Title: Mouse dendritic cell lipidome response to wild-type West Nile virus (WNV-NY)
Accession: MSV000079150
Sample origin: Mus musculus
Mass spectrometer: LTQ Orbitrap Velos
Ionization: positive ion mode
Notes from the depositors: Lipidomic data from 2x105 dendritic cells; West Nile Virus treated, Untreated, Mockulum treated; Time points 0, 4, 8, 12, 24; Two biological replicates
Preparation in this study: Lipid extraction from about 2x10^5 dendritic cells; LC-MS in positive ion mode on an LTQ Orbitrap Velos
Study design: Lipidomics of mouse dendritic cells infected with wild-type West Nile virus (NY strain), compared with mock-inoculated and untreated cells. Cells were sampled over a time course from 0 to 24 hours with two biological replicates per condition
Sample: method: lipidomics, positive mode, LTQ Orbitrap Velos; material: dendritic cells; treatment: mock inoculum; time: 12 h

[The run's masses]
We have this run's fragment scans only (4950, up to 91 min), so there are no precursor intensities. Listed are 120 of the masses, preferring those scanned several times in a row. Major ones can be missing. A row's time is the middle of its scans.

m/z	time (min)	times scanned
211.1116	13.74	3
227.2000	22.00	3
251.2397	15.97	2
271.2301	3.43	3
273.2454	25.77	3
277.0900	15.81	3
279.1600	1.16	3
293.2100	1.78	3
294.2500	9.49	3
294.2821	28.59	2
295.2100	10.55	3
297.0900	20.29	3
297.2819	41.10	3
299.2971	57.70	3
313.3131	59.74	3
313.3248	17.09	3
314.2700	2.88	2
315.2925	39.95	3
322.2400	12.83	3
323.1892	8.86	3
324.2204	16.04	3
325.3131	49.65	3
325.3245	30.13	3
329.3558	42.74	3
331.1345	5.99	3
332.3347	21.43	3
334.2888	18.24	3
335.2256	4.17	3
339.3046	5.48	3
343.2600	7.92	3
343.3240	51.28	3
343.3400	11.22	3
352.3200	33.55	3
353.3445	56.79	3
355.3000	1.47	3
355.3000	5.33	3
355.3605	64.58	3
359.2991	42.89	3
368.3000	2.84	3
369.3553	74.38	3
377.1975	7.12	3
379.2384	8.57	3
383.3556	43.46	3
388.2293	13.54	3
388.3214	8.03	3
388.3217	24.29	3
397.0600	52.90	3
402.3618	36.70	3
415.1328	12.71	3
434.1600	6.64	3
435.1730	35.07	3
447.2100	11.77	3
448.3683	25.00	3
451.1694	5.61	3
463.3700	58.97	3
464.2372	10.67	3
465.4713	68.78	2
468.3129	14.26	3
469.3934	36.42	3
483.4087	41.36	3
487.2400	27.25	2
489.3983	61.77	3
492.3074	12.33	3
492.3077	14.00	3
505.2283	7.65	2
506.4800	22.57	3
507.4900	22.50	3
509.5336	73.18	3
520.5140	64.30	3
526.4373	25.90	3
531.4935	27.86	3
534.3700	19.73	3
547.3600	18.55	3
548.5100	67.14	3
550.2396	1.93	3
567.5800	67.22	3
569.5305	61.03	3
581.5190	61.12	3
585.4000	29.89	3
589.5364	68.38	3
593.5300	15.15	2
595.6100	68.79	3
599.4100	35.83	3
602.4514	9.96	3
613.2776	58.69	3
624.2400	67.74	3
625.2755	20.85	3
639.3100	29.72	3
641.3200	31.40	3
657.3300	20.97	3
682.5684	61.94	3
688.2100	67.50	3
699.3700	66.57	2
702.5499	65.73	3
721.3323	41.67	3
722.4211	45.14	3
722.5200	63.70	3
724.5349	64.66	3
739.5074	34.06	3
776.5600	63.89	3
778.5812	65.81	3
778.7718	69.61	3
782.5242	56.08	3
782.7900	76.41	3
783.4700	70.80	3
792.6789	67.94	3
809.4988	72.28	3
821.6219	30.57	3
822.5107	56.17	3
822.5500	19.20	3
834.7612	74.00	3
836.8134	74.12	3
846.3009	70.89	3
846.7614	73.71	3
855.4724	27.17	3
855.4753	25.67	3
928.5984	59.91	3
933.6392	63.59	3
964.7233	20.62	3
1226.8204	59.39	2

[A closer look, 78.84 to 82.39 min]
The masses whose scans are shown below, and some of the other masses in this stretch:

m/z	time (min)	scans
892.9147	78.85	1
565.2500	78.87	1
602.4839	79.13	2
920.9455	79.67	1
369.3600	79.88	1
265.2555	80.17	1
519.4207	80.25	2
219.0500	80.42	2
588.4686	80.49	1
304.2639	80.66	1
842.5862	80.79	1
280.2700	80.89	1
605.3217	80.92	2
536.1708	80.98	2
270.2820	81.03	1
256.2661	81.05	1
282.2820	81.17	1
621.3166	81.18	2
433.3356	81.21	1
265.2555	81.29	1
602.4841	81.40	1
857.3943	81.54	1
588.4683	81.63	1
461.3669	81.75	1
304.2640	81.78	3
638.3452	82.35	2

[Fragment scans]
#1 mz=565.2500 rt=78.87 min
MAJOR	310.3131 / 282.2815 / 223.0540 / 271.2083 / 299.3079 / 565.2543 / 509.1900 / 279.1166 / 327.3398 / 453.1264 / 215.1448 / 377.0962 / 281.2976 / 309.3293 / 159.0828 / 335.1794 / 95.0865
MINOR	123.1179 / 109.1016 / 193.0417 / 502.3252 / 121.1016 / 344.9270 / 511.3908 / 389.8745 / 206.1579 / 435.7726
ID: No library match. No confident formula. By mass alone: 123.1179 C9H15+, 109.1016 C8H13+, 95.0865 C7H11+.

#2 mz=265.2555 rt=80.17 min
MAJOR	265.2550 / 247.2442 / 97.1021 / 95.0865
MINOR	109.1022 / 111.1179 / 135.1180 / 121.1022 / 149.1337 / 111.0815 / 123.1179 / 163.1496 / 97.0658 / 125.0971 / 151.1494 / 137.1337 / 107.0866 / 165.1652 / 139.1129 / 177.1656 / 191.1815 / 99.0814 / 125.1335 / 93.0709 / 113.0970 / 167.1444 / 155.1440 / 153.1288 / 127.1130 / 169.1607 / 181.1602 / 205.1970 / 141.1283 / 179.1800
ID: Composition C18H33O+; not identified further.

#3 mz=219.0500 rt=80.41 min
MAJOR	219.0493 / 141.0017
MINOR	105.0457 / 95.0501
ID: Likely Diphenylsulfone, O=S(=O)(c1ccccc1)c1ccccc1 or a close isomer (C12H10O2S, [M+H]+). Likely class: Benzene and substituted derivatives.
Chance of each structure for C12H10O2S [M+H]+: 0.46 Diphenylsulfone, O=S(=O)(c1ccccc1)c1ccccc1; 0.54 something else

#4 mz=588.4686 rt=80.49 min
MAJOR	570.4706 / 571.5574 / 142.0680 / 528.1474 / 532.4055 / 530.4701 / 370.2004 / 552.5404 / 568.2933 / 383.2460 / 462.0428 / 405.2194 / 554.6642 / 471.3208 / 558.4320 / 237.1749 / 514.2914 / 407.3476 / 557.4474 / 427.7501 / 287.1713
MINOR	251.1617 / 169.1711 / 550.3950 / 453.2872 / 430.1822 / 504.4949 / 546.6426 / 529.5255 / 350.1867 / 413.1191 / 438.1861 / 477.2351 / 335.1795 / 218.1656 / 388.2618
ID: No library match. No confident formula. Losses from the precursor: C4H8 to 532.4055. By mass alone: 169.1711 C10H21N2+.

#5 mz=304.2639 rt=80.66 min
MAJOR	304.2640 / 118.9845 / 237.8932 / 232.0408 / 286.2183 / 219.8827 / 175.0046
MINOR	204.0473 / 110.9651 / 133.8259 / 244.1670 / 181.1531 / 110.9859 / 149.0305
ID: Ion formula probably C18H35NNaO+. This ion alone may not settle the call.

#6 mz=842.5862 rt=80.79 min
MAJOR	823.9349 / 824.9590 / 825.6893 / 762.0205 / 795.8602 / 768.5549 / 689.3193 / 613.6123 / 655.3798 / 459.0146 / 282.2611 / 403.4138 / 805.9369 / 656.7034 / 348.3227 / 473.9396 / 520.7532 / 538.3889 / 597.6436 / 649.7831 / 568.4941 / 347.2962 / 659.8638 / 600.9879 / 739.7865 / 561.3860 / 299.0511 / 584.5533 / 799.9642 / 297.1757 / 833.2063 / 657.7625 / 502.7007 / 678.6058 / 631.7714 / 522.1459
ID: Ion formula probably C50H76N5O6+. This ion alone may not settle the call.

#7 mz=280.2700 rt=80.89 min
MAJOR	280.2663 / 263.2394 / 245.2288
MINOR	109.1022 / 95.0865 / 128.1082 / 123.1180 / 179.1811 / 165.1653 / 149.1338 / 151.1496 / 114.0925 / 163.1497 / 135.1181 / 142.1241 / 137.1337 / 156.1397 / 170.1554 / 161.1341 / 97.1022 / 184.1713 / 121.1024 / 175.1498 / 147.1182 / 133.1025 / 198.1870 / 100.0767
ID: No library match. No confident formula.

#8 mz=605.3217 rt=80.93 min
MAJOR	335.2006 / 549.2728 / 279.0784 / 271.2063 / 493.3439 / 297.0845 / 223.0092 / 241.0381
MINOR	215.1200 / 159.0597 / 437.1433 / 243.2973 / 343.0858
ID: Composition C33H51O6P2+; not identified further. This scan alone may not settle the call.

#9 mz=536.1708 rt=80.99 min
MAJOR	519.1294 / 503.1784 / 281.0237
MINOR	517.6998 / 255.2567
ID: Reads as siloxane background ion. This scan alone may not settle the call.

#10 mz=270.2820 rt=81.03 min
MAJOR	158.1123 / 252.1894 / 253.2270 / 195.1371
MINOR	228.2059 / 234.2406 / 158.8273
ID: Ion formula probably C17H36NO+. This scan alone may not settle the call. Some main peaks are unassigned, so the spectrum may be mixed.

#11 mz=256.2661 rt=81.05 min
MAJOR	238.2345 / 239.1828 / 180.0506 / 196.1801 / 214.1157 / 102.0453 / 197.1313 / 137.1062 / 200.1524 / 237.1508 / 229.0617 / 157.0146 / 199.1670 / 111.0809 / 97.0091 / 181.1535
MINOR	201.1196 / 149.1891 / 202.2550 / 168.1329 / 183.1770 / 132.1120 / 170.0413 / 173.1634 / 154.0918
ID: Ion formula probably C16H34NO+. This scan alone may not settle the call. Some main peaks are unassigned, so the spectrum may be mixed.

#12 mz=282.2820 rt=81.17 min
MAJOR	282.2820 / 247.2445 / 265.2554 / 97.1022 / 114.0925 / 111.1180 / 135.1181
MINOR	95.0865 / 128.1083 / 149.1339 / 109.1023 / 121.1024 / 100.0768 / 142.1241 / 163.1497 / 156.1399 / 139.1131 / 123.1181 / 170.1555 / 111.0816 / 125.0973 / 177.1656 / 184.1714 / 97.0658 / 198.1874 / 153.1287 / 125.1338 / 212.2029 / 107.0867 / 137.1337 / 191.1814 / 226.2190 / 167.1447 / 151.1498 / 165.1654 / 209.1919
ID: Tentatively the lipid FA 18:1 amide (C18H35NO, [M+H]+).

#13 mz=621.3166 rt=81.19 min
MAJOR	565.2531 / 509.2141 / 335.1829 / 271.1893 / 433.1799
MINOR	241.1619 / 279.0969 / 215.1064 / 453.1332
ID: C33H51O7P2+; most likely C33H50O7P2 as [M+H]+. No structure assigned. This scan alone may not settle the call.
Chance of each structure for C33H50O7P2 [M+H]+: 0.29 CC(C)(C)c1ccc(OP2OCC3(CO2)COP(=O)(Oc2ccc(C(C)(C)C)cc2C(C)(C)C)OC3)c(C(C)(C)C)c1; 0.03 CC(C)(C)c1ccc(OP2(=O)OCC3(CO2)COP(=O)(c2ccc(C(C)(C)C)cc2C(C)(C)C)OC3)c(C(C)(C)C)c1 (in silico); 0.68 something else

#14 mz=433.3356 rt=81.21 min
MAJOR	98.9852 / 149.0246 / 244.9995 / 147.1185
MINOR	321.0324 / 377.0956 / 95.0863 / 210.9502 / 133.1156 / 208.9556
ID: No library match. No confident formula. By mass alone: 147.1185 C11H15+, 95.0863 C7H11+.

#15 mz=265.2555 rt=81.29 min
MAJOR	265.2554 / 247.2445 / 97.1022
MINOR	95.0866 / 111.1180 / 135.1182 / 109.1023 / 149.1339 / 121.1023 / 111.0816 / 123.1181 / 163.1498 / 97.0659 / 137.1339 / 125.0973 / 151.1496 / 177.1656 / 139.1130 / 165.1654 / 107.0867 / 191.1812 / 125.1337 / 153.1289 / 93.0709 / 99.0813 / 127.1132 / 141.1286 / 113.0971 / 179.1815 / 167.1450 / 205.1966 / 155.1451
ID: Composition C18H33O+; not identified further.

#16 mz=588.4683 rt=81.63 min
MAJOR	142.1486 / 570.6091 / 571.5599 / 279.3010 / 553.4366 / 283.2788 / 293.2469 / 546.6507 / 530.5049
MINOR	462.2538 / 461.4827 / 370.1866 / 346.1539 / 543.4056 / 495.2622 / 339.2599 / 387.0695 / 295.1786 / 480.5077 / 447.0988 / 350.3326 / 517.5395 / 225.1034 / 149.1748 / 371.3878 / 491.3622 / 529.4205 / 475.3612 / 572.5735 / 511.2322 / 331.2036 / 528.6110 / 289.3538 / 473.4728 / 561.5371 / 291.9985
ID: Ion formula probably C36H62NO5+. This scan alone may not settle the call. Some main peaks are unassigned, so the spectrum may be mixed.

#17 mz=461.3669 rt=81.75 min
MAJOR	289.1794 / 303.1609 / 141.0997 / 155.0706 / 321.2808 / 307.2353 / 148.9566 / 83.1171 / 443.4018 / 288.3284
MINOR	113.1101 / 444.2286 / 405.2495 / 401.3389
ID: Ion formula probably C29H49O4+. Some main peaks are unassigned, so the spectrum may be mixed.

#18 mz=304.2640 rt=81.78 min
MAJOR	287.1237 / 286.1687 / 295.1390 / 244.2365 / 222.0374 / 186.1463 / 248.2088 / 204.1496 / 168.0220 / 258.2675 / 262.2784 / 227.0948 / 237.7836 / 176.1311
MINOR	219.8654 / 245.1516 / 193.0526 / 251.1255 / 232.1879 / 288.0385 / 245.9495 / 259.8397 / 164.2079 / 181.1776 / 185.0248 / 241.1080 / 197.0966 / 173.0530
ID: Ion formula probably C18H35NNaO+. This ion alone may not settle the call. Some main peaks are unassigned, so the spectrum may be mixed.

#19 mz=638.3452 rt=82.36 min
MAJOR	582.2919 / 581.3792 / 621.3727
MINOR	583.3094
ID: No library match. Formula candidates: C29H52NO14+ 0.12.

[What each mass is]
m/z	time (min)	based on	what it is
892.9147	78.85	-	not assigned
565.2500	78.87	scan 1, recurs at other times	not assigned (perhaps background, or a peak's tail)
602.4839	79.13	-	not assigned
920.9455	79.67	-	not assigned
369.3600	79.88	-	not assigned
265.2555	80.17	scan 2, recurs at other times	C18H33O+ (perhaps background, or a peak's tail)
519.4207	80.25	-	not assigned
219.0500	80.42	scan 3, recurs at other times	likely Diphenylsulfone or an isomer, C12H10O2S [M+H]+, usually a lab contaminant (perhaps background, or a peak's tail)
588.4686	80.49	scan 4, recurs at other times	not assigned (perhaps background, or a peak's tail)
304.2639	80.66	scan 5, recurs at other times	tentatively C18H35NNaO+ (perhaps background, or a peak's tail)
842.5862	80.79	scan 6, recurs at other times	tentatively C50H76N5O6+ (perhaps background, or a peak's tail)
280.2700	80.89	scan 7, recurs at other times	not assigned (perhaps background, or a peak's tail)
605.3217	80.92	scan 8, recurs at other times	probably C33H51O6P2+ (perhaps background, or a peak's tail)
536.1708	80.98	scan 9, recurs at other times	probably a siloxane background ion (perhaps background, or a peak's tail)
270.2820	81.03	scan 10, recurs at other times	tentatively C17H36NO+ (the spectrum may be mixed) (perhaps background, or a peak's tail)
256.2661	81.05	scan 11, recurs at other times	tentatively C16H34NO+ (the spectrum may be mixed) (perhaps background, or a peak's tail)
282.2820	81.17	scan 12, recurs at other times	tentatively FA 18:1 amide, C18H35NO [M+H]+, usually a lab contaminant (perhaps background, or a peak's tail)
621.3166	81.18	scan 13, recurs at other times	probably C33H50O7P2 [M+H]+ (perhaps background, or a peak's tail)
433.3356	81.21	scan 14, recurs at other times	not assigned (perhaps background, or a peak's tail)
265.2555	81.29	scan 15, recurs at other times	C18H33O+ (perhaps background, or a peak's tail)
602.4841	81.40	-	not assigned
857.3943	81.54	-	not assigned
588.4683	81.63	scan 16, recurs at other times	tentatively C36H62NO5+ (the spectrum may be mixed) (perhaps background, or a peak's tail)
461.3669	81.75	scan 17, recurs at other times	tentatively C29H49O4+ (the spectrum may be mixed) (perhaps background, or a peak's tail)
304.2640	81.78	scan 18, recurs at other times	tentatively C18H35NNaO+ (the spectrum may be mixed) (perhaps background, or a peak's tail)
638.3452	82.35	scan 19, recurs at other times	not assigned (perhaps background, or a peak's tail)